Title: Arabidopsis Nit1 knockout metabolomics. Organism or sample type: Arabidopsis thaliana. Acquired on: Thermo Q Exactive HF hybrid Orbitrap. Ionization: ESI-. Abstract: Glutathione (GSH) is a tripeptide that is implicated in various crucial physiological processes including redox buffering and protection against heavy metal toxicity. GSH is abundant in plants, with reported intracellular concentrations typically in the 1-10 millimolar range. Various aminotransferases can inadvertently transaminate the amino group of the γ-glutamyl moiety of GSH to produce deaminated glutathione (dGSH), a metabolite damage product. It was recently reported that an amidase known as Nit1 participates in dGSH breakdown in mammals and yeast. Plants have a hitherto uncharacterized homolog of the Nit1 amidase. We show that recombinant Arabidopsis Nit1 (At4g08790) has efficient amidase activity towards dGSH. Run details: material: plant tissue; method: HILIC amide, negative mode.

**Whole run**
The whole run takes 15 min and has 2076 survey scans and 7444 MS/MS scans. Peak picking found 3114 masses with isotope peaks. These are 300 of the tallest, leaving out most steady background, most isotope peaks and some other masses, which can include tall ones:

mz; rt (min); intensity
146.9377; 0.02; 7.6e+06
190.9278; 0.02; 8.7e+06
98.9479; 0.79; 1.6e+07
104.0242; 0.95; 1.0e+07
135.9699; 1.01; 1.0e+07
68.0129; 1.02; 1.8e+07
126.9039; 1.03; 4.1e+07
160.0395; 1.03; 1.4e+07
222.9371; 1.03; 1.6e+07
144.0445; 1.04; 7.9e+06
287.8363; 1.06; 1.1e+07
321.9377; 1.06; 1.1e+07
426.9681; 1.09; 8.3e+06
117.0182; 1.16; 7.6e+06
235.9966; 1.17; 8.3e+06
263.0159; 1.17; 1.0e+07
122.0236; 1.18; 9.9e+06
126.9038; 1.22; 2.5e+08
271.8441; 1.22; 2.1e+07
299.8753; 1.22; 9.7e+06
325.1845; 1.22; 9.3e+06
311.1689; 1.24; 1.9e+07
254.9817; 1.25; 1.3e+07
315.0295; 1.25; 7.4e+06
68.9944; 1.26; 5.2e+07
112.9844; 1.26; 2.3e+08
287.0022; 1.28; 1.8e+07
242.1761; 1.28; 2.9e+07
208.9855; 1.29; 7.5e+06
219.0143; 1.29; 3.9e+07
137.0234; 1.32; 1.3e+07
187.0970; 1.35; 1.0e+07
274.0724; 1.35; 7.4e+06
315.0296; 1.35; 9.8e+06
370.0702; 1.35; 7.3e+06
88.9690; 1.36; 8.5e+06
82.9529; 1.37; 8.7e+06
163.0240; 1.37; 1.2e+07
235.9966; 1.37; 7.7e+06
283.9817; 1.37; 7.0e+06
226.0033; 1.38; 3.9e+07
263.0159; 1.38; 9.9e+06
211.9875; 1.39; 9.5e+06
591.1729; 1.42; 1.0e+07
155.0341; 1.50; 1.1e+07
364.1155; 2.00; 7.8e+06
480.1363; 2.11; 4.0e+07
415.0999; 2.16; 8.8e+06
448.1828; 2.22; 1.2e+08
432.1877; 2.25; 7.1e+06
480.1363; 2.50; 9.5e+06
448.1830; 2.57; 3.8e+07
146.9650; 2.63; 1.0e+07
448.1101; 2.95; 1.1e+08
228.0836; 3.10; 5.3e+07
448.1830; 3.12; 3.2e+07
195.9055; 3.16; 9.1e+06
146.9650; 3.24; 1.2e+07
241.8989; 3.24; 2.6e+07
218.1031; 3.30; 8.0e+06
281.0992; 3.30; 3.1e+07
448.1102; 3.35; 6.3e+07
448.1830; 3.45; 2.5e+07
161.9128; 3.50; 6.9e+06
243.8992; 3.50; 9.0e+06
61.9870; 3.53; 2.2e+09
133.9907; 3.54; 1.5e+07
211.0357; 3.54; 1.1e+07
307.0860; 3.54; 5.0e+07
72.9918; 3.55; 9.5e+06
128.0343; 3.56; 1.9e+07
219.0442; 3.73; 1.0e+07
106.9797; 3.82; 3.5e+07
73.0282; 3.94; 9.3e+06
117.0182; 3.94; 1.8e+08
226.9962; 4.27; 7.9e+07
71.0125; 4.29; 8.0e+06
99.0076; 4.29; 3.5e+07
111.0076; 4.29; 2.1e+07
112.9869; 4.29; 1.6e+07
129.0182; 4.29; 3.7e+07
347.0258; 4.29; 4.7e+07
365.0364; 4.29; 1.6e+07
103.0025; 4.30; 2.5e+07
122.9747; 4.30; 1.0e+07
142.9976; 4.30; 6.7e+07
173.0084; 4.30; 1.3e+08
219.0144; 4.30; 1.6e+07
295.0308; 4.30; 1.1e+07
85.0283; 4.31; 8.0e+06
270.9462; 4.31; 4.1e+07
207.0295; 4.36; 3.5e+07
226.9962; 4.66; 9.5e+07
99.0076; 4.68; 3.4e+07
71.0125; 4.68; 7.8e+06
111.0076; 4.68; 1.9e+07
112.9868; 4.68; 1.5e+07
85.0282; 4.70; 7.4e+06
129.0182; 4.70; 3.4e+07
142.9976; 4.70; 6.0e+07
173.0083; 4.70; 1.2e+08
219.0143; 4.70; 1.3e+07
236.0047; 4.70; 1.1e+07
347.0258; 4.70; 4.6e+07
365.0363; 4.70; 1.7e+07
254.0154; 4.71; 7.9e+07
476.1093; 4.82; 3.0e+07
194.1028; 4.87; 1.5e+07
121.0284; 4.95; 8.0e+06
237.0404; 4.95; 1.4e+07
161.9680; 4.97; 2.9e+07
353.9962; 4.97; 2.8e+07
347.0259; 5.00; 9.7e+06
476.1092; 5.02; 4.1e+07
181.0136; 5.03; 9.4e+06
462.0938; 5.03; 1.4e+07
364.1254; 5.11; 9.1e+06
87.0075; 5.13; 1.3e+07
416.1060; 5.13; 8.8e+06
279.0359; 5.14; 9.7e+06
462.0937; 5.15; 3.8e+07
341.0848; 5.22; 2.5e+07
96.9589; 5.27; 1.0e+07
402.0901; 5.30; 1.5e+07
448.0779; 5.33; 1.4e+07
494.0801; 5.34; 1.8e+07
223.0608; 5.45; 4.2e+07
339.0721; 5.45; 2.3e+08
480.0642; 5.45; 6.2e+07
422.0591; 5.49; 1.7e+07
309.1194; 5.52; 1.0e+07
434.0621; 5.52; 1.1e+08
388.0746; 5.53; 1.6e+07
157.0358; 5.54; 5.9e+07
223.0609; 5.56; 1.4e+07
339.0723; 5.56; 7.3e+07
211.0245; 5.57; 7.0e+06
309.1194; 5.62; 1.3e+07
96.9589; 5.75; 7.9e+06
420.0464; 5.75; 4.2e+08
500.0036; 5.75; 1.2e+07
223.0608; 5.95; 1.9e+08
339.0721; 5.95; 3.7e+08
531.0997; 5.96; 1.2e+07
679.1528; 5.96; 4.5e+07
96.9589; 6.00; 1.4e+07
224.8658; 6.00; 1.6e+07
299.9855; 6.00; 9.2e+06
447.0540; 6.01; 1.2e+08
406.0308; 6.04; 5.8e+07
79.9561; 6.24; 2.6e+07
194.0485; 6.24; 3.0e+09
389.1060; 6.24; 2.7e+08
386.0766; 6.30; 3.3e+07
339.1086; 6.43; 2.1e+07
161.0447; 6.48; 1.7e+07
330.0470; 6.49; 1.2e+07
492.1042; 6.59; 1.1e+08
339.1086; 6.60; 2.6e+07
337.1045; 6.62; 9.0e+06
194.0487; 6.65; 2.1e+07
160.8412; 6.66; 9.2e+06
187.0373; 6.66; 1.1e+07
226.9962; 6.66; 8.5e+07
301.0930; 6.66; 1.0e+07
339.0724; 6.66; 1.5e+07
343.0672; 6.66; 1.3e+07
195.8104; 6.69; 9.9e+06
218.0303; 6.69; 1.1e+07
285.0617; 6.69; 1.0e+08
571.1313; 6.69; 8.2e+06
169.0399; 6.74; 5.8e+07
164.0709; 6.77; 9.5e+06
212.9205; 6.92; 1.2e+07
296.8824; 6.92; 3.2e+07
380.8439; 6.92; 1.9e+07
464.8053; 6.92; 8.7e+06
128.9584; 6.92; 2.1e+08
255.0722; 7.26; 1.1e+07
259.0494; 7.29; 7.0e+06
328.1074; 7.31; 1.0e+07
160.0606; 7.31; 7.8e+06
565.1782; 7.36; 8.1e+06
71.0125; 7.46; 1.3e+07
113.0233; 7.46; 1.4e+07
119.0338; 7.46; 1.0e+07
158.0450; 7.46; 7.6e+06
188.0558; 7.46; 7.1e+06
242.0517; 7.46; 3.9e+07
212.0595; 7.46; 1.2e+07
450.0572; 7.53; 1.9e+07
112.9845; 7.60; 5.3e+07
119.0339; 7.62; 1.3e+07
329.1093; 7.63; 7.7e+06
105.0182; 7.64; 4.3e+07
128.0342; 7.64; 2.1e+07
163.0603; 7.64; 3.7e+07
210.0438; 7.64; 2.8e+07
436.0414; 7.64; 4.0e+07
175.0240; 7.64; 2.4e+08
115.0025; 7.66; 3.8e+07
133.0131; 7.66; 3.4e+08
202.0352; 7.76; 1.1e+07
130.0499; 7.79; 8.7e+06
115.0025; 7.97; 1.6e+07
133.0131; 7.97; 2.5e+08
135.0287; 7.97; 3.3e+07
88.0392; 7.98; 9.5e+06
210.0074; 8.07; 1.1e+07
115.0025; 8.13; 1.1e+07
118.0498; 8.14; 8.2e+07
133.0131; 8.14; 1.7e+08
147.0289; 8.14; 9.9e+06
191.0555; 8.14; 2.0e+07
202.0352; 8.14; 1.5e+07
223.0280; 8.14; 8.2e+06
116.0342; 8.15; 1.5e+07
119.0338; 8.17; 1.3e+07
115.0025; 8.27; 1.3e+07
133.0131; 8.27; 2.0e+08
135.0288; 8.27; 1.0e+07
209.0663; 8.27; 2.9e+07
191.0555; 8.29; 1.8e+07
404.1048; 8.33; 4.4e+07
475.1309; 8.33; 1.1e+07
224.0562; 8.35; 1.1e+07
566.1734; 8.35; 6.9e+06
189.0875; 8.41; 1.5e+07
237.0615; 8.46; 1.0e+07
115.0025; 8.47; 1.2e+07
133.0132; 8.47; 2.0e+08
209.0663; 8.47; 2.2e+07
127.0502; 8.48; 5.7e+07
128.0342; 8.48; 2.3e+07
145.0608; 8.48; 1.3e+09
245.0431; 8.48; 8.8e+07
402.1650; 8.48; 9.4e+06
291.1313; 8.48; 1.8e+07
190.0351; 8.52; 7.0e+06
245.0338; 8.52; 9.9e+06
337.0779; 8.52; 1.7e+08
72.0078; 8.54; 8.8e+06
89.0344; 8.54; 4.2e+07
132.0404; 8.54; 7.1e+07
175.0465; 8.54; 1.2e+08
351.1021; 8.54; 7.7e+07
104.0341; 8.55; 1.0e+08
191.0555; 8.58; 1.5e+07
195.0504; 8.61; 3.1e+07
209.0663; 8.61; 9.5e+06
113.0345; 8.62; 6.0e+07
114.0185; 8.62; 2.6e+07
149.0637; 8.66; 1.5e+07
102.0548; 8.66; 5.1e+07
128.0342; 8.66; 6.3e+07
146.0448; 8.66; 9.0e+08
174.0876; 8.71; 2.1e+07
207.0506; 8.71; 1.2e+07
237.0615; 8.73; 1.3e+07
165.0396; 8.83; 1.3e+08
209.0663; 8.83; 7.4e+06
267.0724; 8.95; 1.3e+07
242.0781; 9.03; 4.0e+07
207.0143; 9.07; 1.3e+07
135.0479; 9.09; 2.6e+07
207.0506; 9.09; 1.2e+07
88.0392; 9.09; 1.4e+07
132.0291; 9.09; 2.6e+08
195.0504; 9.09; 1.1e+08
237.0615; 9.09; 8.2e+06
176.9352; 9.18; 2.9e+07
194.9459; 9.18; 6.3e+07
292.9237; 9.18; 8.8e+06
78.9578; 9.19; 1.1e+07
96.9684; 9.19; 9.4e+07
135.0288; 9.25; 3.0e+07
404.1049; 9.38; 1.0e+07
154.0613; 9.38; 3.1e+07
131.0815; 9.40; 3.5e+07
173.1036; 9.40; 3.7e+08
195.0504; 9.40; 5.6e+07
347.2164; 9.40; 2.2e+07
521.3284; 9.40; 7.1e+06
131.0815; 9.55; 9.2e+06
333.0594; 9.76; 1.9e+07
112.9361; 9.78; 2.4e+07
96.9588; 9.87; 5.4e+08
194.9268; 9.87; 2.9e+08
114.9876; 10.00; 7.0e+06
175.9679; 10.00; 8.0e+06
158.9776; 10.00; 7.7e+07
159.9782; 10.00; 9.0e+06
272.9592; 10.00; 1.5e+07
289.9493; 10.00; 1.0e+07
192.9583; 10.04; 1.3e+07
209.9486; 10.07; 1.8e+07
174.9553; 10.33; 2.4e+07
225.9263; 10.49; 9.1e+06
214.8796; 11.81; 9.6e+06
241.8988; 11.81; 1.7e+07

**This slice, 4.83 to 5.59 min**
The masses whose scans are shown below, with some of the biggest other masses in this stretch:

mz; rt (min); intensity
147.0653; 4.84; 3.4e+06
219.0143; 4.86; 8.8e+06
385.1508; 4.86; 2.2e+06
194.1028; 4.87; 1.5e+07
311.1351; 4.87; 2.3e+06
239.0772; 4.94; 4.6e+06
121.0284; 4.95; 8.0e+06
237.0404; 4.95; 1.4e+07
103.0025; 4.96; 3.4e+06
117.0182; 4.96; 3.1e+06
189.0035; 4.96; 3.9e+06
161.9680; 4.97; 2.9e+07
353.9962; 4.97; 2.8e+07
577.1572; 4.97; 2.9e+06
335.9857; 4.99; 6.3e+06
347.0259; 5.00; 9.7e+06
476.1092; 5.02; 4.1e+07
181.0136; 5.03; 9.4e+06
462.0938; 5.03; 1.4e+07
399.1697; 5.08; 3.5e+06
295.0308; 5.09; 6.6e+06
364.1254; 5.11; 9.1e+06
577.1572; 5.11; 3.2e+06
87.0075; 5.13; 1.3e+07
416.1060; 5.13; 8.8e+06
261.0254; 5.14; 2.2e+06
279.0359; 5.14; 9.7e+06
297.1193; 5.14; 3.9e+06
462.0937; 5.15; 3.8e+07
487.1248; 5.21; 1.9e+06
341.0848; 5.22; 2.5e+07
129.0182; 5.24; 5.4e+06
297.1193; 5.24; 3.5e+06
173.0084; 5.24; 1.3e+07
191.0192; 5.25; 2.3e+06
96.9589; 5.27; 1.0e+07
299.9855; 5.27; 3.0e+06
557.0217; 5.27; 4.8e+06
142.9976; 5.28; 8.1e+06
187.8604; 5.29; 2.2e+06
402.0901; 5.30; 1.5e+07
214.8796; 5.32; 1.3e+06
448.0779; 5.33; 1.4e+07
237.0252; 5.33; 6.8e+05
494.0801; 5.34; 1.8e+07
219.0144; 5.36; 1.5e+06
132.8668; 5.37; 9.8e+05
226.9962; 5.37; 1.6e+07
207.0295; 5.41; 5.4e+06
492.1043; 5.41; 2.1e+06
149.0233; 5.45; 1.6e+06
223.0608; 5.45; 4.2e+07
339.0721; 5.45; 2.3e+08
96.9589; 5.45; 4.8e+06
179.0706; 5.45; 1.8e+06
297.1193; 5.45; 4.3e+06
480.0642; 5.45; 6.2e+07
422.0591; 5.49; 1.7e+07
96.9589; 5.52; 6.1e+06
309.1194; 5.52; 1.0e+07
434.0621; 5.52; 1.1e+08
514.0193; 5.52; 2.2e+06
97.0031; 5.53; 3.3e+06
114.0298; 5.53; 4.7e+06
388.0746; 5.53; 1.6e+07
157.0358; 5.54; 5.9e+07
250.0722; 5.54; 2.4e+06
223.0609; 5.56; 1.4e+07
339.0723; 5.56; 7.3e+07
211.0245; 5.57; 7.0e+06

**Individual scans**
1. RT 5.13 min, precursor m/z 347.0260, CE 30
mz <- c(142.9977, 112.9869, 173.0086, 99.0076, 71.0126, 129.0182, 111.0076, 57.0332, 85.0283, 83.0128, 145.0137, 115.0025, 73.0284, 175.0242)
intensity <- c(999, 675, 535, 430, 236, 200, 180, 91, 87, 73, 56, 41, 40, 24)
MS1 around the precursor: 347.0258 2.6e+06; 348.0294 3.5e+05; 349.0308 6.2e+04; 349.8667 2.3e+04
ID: Composition C12H11O12-; not identified further.
Peak formulas, by exact mass:
- 173.0086 C6H5O6-
- 145.0137 C5H5O5-
- 142.9977 C5H3O5-
- 129.0182 C5H5O4-
- 115.0025 C4H3O4-
- 112.9869 C4HO4-
- 111.0076 C5H3O3-
- 99.0076 C4H3O3-
- 85.0283 C4H5O2-
- 83.0128 C4H3O2-
- 73.0284 C3H5O2-
- 71.0126 C3H3O2-
- 57.0332 C3H5O-

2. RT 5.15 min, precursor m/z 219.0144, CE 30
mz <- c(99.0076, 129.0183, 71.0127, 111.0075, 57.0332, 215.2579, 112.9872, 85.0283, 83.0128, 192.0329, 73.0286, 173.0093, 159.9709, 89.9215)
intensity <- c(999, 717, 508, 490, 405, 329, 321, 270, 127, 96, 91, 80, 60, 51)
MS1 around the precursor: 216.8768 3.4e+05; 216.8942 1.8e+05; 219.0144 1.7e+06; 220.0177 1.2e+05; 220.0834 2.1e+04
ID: Composition C7H7O8-; not identified further.
Peak formulas, by exact mass:
- 129.0183 C5H5O4-
- 112.9872 C4HO4-
- 111.0075 C5H3O3-
- 99.0076 C4H3O3-
- 85.0283 C4H5O2-
- 83.0128 C4H3O2-
- 73.0286 C3H5O2-
- 71.0127 C3H3O2-
- 57.0332 C3H5O-

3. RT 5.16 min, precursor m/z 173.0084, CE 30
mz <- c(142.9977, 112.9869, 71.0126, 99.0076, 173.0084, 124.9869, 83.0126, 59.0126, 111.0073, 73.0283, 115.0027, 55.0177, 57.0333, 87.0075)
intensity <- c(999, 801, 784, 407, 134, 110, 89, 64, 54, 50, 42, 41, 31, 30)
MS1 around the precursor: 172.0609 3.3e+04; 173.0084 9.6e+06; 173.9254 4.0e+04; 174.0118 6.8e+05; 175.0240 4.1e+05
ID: [M-H]- of Dehydroascorbic acid (C6H6O6); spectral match. O=C1OC(C(O)CO)C(=O)C1=O. Compound class: Organoheterocyclic compounds / Lactones.
Peak formulas, by exact mass:
- 173.0084 C6H5O6- precursor
- 142.9977 C5H3O5-
- 115.0027 C4H3O4-
- 112.9869 C4HO4-
- 111.0073 C5H3O3-
- 99.0076 C4H3O3-
- 87.0075 C3H3O3-
- 83.0126 C4H3O2-
- 73.0283 C3H5O2-
- 71.0126 C3H3O2-
- 59.0126 C2H3O2- acetate or sugar cross-ring ion
- 57.0333 C3H5O-
- 55.0177 C3H3O-

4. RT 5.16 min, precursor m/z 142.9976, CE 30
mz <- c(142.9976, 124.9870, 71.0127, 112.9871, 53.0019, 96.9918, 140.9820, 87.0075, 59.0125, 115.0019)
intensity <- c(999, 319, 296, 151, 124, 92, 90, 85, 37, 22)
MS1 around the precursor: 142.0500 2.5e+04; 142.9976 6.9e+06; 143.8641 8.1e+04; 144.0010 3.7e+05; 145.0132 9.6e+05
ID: Composition C5H3O5-; not identified further.
Peak formulas, by exact mass:
- 142.9976 C5H3O5- precursor
- 115.0019 C4H3O4-
- 112.9871 C4HO4-
- 96.9918 C4HO3-
- 87.0075 C3H3O3-
- 71.0127 C3H3O2-
- 59.0125 C2H3O2-
- 53.0019 C3HO-

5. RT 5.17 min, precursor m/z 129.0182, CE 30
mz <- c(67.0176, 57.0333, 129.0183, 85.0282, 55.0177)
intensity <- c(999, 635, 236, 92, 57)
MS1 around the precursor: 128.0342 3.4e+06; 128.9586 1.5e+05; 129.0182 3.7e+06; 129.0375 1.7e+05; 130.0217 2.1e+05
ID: Composition C5H5O4-; not identified further.
Peak formulas, by exact mass:
- 129.0183 C5H5O4- precursor
- 85.0282 C4H5O2-
- 67.0176 C4H3O-
- 57.0333 C3H5O-
- 55.0177 C3H3O-

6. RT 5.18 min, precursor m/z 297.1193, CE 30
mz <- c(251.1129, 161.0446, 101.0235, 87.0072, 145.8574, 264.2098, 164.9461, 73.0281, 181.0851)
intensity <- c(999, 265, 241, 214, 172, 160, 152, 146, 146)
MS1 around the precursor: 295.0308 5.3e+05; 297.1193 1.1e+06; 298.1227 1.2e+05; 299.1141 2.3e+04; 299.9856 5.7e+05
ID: Composition C11H21O9-; not identified further.
Peak formulas, by exact mass:
- 251.1129 C10H19O7-
- 181.0851 C10H13O3-
- 161.0446 C6H9O5-
- 101.0235 C4H5O3-
- 87.0072 C3H3O3-
- 73.0281 C3H5O2-

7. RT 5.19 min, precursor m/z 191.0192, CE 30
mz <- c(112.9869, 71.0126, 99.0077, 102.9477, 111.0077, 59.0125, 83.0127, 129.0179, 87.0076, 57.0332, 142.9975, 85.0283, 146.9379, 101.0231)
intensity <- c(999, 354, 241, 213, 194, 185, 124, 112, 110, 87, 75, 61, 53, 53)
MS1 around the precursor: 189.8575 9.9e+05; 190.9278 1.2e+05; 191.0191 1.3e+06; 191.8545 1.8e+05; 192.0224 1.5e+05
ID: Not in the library, but it fragments like Dehydroascorbic acid (O=C1OC(C(O)CO)C(=O)C1=O) offset by +18.0106 = +H2O. That gives C6H7O7-. The link is tentative.
Peak formulas, by exact mass:
- 142.9975 C5H3O5-
- 129.0179 C5H5O4-
- 112.9869 C4HO4-
- 111.0077 C5H3O3-
- 101.0231 C4H5O3-
- 99.0077 C4H3O3-
- 87.0076 C3H3O3-
- 85.0283 C4H5O2-
- 83.0127 C4H3O2-
- 71.0126 C3H3O2-
- 59.0125 C2H3O2-
- 57.0332 C3H5O-

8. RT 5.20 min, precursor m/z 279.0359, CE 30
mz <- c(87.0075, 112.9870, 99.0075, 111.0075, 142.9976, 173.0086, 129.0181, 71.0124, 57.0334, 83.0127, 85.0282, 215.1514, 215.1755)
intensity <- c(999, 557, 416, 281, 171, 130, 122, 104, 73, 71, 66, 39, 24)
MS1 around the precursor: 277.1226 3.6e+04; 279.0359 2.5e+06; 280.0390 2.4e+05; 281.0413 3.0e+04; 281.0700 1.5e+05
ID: Ion formula probably C9H11O10-. Another ion of the same compound would help confirm this.
Peak formulas, by exact mass:
- 173.0086 C6H5O6-
- 142.9976 C5H3O5-
- 129.0181 C5H5O4-
- 112.9870 C4HO4-
- 111.0075 C5H3O3-
- 99.0075 C4H3O3-
- 87.0075 C3H3O3-
- 85.0282 C4H5O2-
- 83.0127 C4H3O2-
- 71.0124 C3H3O2-
- 57.0334 C3H5O-

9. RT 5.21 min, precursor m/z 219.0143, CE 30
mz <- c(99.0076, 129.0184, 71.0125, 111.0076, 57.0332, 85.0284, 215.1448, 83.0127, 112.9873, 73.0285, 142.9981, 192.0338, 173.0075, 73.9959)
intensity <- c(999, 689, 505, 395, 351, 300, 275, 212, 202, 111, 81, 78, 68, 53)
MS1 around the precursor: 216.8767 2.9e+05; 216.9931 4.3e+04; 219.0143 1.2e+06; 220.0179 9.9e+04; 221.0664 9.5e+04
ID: Composition C7H7O8-; not identified further.
Peak formulas, by exact mass:
- 173.0075 C6H5O6-
- 142.9981 C5H3O5-
- 129.0184 C5H5O4-
- 112.9873 C4HO4-
- 111.0076 C5H3O3-
- 99.0076 C4H3O3-
- 85.0284 C4H5O2-
- 83.0127 C4H3O2-
- 73.0285 C3H5O2-
- 71.0125 C3H3O2-
- 57.0332 C3H5O-

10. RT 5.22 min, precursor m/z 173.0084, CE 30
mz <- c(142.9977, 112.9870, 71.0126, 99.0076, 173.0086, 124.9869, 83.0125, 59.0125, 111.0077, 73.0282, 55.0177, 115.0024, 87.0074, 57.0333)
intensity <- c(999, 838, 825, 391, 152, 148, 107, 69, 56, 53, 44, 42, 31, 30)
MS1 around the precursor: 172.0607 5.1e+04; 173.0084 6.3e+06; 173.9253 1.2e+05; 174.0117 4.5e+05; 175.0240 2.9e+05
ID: [M-H]- of Dehydroascorbic acid (C6H6O6); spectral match. O=C1OC(C(O)CO)C(=O)C1=O. Class: Lactones.
Peak formulas, by exact mass:
- 173.0086 C6H5O6- precursor
- 142.9977 C5H3O5-
- 115.0024 C4H3O4-
- 112.9870 C4HO4-
- 111.0077 C5H3O3-
- 99.0076 C4H3O3-
- 87.0074 C3H3O3-
- 83.0125 C4H3O2-
- 73.0282 C3H5O2-
- 71.0126 C3H3O2-
- 59.0125 C2H3O2- acetate or sugar cross-ring ion
- 57.0333 C3H5O-
- 55.0177 C3H3O-

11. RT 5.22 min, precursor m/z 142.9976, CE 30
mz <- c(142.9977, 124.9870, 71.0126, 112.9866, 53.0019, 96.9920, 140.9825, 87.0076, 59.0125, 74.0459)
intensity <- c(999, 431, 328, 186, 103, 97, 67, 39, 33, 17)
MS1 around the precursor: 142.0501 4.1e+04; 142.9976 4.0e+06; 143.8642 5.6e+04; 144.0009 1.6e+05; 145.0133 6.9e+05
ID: Composition C5H3O5-; not identified further.
Peak formulas, by exact mass:
- 142.9977 C5H3O5- precursor
- 112.9866 C4HO4-
- 96.9920 C4HO3-
- 87.0076 C3H3O3-
- 71.0126 C3H3O2-
- 59.0125 C2H3O2-
- 53.0019 C3HO-

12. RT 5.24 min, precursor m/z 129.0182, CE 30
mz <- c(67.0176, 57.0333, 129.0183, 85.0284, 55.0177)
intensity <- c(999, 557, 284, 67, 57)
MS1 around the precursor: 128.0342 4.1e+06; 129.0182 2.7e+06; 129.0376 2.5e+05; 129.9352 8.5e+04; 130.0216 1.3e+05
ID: Composition C5H5O4-; not identified further.
Peak formulas, by exact mass:
- 129.0183 C5H5O4- precursor
- 85.0284 C4H5O2-
- 67.0176 C4H3O-
- 57.0333 C3H5O-
- 55.0177 C3H3O-

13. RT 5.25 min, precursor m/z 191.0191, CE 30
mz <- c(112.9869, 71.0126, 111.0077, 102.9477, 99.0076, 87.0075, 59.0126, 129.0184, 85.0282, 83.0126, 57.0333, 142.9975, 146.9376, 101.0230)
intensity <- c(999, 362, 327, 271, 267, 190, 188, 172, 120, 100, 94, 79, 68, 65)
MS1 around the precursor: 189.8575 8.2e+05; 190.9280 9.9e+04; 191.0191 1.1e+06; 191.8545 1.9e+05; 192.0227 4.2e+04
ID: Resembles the [M-H]- spectrum of Dehydroascorbic acid (O=C1OC(C(O)CO)C(=O)C1=O, m/z 173.0092); the precursor differs by +H2O. Ion formula C6H7O7-. Treat the relationship as a lead only.
Peak formulas, by exact mass:
- 142.9975 C5H3O5-
- 129.0184 C5H5O4-
- 112.9869 C4HO4-
- 111.0077 C5H3O3-
- 101.0230 C4H5O3-
- 99.0076 C4H3O3-
- 87.0075 C3H3O3-
- 85.0282 C4H5O2-
- 83.0126 C4H3O2-
- 71.0126 C3H3O2-
- 59.0126 C2H3O2-
- 57.0333 C3H5O-

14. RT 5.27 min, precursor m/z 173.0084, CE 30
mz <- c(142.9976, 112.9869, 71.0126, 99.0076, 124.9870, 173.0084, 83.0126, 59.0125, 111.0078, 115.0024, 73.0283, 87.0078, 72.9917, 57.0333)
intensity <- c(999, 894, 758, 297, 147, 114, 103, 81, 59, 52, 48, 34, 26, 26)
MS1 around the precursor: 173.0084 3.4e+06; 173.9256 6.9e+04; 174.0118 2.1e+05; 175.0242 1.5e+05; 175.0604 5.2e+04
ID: [M-H]-, C6H6O6, O=C1OC(C(O)CO)C(=O)C1=O, Dehydroascorbic acid [level 2]. (Organoheterocyclic compounds / Lactones).
Peak formulas, by exact mass:
- 173.0084 C6H5O6- precursor
- 142.9976 C5H3O5-
- 115.0024 C4H3O4-
- 112.9869 C4HO4-
- 111.0078 C5H3O3-
- 99.0076 C4H3O3-
- 87.0078 C3H3O3-
- 83.0126 C4H3O2-
- 73.0283 C3H5O2-
- 72.9917 C2HO3-
- 71.0126 C3H3O2-
- 59.0125 C2H3O2- acetate or sugar cross-ring ion
- 57.0333 C3H5O-

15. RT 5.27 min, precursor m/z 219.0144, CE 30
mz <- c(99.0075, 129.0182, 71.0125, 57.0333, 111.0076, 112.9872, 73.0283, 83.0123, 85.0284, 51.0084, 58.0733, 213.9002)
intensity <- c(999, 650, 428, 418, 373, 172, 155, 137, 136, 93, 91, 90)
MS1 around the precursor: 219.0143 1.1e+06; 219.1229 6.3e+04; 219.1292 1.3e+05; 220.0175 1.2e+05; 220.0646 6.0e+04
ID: Composition C7H7O8-; not identified further.
Peak formulas, by exact mass:
- 129.0182 C5H5O4-
- 112.9872 C4HO4-
- 111.0076 C5H3O3-
- 99.0075 C4H3O3-
- 85.0284 C4H5O2-
- 83.0123 C4H3O2-
- 73.0283 C3H5O2-
- 71.0125 C3H3O2-
- 57.0333 C3H5O-

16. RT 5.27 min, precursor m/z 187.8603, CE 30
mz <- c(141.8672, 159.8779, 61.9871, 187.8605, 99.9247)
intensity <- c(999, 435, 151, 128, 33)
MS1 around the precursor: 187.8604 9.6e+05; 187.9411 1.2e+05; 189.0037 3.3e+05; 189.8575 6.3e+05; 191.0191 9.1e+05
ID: Reads as inorganic or metal-containing ion.

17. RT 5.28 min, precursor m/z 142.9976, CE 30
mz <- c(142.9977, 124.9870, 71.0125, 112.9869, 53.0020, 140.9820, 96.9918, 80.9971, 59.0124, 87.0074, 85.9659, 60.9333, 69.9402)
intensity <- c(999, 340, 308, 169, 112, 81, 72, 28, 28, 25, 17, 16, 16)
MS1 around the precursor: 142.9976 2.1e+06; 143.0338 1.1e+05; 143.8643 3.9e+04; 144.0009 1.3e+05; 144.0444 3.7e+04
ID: Composition C5H3O5-; not identified further.
Peak formulas, by exact mass:
- 142.9977 C5H3O5- precursor
- 112.9869 C4HO4-
- 96.9918 C4HO3-
- 87.0074 C3H3O3-
- 80.9971 C4HO2-
- 71.0125 C3H3O2-
- 59.0124 C2H3O2-
- 53.0020 C3HO-

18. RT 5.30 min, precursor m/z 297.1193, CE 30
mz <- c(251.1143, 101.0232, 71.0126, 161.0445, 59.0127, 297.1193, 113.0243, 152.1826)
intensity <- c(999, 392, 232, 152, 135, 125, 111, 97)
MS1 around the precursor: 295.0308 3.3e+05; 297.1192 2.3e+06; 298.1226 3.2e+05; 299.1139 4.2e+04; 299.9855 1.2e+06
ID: Composition C11H21O9-; not identified further.
Peak formulas, by exact mass:
- 297.1193 C11H21O9- precursor
- 161.0445 C6H9O5-
- 113.0243 C5H5O3-
- 101.0232 C4H5O3-
- 71.0126 C3H3O2-
- 59.0127 C2H3O2-

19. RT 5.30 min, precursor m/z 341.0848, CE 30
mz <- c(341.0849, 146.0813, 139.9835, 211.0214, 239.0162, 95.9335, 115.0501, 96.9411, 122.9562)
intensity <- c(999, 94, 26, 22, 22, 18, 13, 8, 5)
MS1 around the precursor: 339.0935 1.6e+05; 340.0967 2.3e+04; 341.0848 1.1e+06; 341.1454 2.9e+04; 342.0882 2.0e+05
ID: By mass alone: 146.0813 C6H12NO3-. Candidate ion formulas, none certain: C11H21N2O6S2- 0.33; C9H18N4O8P- 0.09.

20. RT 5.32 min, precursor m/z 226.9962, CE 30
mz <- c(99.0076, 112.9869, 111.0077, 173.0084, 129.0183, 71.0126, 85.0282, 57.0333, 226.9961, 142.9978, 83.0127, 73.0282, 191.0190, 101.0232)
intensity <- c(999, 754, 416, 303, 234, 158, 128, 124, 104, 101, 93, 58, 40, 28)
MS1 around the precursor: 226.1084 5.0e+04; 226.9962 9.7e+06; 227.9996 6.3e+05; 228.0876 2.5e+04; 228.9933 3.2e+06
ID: Likely formula C6H9ClO7 ([M-H]-, ion C6H8ClO7-).
Peak formulas, by exact mass:
- 226.9961 C6H8ClO7- precursor
- 191.0190 C6H7O7-
- 173.0084 C6H5O6-
- 142.9978 C5H3O5-
- 129.0183 C5H5O4-
- 112.9869 C4HO4-
- 111.0077 C5H3O3-
- 99.0076 C4H3O3-
- 85.0282 C4H5O2-
- 83.0127 C4H3O2-
- 73.0282 C3H5O2-
- 71.0126 C3H3O2-
- 57.0333 C3H5O-
Ranked candidates:
- O=C1OC(C(O)CO)C2(O)OC12O as [M+Cl]-, p=0.08
- 5-[(1S)-1,2-dihydroxyethyl]-4-hydroperoxyoxolane-2,3-dione, O=C1OC(C(O)CO)C(OO)C1=O as [M+Cl]-, p=0.07
- 5-[(1S)-1,2-dihydroxyethyl]-3,3-dihydroxyoxolane-2,4-dione, O=C1OC(C(O)CO)C(=O)C1(O)O as [M+Cl]-, p=0.06
- O=C(O)C(O)C(O)C(Cl)C(O)C(=O)O as [M-H]- (in silico), p=0.04
- none of these, p=0.75

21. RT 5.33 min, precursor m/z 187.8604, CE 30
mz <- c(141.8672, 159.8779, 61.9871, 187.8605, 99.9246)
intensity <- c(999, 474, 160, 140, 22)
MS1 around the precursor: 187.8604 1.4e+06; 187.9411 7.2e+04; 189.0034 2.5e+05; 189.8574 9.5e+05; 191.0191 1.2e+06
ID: Reads as inorganic or metal-containing ion.

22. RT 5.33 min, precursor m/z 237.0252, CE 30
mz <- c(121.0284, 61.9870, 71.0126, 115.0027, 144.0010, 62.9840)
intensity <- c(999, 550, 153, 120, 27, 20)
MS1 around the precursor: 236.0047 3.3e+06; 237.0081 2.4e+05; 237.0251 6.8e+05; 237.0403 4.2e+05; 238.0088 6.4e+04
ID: Composition C7H9O9-; not identified further. Another ion of the same compound would help confirm this.

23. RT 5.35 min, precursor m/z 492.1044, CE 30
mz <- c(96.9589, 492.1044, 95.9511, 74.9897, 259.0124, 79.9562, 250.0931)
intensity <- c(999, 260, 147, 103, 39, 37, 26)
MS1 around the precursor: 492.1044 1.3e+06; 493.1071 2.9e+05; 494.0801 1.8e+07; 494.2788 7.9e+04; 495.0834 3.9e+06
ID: Likely (Methylsulfinyl)octyl glucosinolate, C[S+]([O-])CCCCCCCCC(=NOS(=O)(=O)O)SC1OC(CO)C(O)C(O)C1O or a close isomer (C16H31NO10S3, [M-H]-). Class: Organooxygen compounds.
Peak formulas, by exact mass:
- 492.1044 C16H30NO10S3- precursor
- 96.9589 HO4S-
- 74.9897 C2H3OS-
Ranked candidates for C16H31NO10S3 [M-H]-:
- (Methylsulfinyl)octyl glucosinolate, C[S+]([O-])CCCCCCCCC(=NOS(=O)(=O)O)SC1OC(CO)C(O)C(O)C1O, p=0.34
- none of these, p=0.66

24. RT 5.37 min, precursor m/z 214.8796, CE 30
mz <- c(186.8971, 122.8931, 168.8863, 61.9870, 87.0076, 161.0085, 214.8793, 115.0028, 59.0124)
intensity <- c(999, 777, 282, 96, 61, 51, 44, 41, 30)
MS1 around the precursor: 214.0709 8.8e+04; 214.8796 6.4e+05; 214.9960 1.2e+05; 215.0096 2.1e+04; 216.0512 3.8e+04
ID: Reads as inorganic or metal-containing ion.

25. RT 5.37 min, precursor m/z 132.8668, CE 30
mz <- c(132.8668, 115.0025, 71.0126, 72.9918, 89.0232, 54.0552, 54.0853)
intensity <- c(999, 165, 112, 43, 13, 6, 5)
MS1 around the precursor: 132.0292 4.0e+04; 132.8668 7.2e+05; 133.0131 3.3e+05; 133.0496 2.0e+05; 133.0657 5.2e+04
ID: Unassigned.

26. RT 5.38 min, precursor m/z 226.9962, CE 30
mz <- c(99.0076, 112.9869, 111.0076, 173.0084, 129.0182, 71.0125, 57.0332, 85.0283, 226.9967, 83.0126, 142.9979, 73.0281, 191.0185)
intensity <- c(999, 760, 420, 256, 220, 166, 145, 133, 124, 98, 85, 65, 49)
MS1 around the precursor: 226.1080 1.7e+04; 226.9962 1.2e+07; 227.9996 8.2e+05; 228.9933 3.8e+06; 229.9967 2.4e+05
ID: Likely formula C6H9ClO7 ([M-H]-, ion C6H8ClO7-).
Peak formulas, by exact mass:
- 226.9967 C6H8ClO7- precursor
- 191.0185 C6H7O7-
- 173.0084 C6H5O6-
- 142.9979 C5H3O5-
- 129.0182 C5H5O4-
- 112.9869 C4HO4-
- 111.0076 C5H3O3-
- 99.0076 C4H3O3-
- 85.0283 C4H5O2-
- 83.0126 C4H3O2-
- 73.0281 C3H5O2-
- 71.0125 C3H3O2-
- 57.0332 C3H5O-
Ranked candidates:
- O=C1OC(C(O)CO)C2(O)OC12O as [M+Cl]-, p=0.08
- 5-[(1S)-1,2-dihydroxyethyl]-4-hydroperoxyoxolane-2,3-dione, O=C1OC(C(O)CO)C(OO)C1=O as [M+Cl]-, p=0.07
- 5-[(1S)-1,2-dihydroxyethyl]-3,3-dihydroxyoxolane-2,4-dione, O=C1OC(C(O)CO)C(=O)C1(O)O as [M+Cl]-, p=0.06
- O=C(O)C(O)C(O)C(Cl)C(O)C(=O)O as [M-H]- (in silico), p=0.04
- none of these, p=0.75

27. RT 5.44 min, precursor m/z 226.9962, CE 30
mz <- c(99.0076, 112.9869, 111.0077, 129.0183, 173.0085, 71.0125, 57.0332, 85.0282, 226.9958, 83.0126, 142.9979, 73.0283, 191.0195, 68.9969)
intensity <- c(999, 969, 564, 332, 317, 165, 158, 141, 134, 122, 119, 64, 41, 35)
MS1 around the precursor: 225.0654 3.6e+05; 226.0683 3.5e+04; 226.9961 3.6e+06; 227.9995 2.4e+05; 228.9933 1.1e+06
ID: Likely formula C6H9ClO7 ([M-H]-, ion C6H8ClO7-).
Peak formulas, by exact mass:
- 226.9958 C6H8ClO7- precursor
- 173.0085 C6H5O6-
- 142.9979 C5H3O5-
- 129.0183 C5H5O4-
- 112.9869 C4HO4-
- 111.0077 C5H3O3-
- 99.0076 C4H3O3-
- 85.0282 C4H5O2-
- 83.0126 C4H3O2-
- 73.0283 C3H5O2-
- 71.0125 C3H3O2-
- 57.0332 C3H5O-
Ranked candidates:
- O=C1OC(C(O)CO)C2(O)OC12O as [M+Cl]-, p=0.08
- 5-[(1S)-1,2-dihydroxyethyl]-4-hydroperoxyoxolane-2,3-dione, O=C1OC(C(O)CO)C(OO)C1=O as [M+Cl]-, p=0.07
- 5-[(1S)-1,2-dihydroxyethyl]-3,3-dihydroxyoxolane-2,4-dione, O=C1OC(C(O)CO)C(=O)C1(O)O as [M+Cl]-, p=0.06
- O=C(O)C(O)C(O)C(Cl)C(O)C(=O)O as [M-H]- (in silico), p=0.04
- none of these, p=0.75

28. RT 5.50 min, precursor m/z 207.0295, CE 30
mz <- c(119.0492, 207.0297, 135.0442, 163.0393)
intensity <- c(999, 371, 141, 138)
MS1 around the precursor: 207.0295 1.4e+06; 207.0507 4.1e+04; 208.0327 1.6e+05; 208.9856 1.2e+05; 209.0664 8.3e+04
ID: Likely formula C10H8O5 ([M-H]-, ion C10H7O5-).
Peak formulas, by exact mass:
- 207.0297 C10H7O5- precursor
- 163.0393 C9H7O3-
- 135.0442 C8H7O2-
- 119.0492 C8H7O-

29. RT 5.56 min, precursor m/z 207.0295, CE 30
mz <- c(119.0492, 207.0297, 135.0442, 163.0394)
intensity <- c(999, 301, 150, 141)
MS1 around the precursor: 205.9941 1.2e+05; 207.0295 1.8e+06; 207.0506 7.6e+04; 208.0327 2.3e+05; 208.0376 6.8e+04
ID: Likely formula C10H8O5 ([M-H]-, ion C10H7O5-).
Peak formulas, by exact mass:
- 207.0297 C10H7O5- precursor
- 163.0394 C9H7O3-
- 135.0442 C8H7O2-
- 119.0492 C8H7O-

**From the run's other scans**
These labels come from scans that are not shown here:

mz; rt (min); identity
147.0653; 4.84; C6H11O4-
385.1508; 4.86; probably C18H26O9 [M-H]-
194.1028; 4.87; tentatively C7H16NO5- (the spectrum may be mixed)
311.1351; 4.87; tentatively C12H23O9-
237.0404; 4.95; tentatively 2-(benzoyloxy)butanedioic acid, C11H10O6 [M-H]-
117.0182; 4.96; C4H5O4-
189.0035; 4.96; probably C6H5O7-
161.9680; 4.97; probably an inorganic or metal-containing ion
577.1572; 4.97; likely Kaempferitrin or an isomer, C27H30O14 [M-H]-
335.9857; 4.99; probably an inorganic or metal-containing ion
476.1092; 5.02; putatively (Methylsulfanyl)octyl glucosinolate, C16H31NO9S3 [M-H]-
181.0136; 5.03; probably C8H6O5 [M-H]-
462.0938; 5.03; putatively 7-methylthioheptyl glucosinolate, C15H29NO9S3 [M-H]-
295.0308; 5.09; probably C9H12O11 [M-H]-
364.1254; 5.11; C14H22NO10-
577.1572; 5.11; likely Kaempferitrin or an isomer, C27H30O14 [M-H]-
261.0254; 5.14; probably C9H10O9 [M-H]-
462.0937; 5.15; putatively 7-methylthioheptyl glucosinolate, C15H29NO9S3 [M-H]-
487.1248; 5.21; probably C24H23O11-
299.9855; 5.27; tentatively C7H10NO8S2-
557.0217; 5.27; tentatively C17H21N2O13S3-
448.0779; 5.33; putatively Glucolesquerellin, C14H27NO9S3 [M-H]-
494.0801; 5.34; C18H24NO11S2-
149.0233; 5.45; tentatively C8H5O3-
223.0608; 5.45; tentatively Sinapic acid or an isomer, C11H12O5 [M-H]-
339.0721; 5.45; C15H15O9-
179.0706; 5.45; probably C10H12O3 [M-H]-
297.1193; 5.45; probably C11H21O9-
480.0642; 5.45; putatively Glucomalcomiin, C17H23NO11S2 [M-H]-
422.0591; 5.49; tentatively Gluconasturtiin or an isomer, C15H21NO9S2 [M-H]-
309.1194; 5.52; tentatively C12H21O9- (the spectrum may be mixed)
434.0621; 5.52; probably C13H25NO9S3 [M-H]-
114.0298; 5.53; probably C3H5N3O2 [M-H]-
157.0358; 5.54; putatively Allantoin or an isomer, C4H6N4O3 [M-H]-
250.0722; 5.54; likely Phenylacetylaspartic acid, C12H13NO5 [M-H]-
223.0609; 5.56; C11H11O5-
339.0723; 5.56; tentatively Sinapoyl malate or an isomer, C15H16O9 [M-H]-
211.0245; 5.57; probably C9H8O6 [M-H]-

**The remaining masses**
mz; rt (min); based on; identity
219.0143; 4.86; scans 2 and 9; C7H7O8-
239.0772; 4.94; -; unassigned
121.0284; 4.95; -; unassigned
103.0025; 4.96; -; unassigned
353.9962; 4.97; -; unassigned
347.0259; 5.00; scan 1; C12H11O12-
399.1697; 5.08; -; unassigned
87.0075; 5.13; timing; probably an in-source fragment of the molecule that gives 279.0359 (tentatively C9H11O10-)
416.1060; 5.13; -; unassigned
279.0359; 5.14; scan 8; tentatively C9H11O10-
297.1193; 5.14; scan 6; C11H21O9-
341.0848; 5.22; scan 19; unassigned
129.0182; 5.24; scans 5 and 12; C5H5O4-
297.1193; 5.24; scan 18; C11H21O9-
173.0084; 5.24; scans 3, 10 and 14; putatively Dehydroascorbic acid, C6H6O6 [M-H]-
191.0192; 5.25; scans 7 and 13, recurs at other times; C6H7O7- (perhaps background, or a peak's tail)
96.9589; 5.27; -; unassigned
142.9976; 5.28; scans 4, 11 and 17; C5H3O5-
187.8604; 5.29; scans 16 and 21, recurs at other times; probably an inorganic or metal-containing ion (perhaps background, or a peak's tail)
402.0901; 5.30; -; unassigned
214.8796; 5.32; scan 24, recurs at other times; probably an inorganic or metal-containing ion (perhaps background, or a peak's tail)
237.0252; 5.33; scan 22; probably C7H9O9-
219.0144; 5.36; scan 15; C7H7O8-
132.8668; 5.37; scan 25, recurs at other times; unassigned (perhaps background, or a peak's tail)
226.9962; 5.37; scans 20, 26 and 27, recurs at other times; probably C6H9ClO7 [M-H]- (perhaps background, or a peak's tail)
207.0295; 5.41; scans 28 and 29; probably C10H8O5 [M-H]-
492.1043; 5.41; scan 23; likely (Methylsulfinyl)octyl glucosinolate or an isomer, C16H31NO10S3 [M-H]-
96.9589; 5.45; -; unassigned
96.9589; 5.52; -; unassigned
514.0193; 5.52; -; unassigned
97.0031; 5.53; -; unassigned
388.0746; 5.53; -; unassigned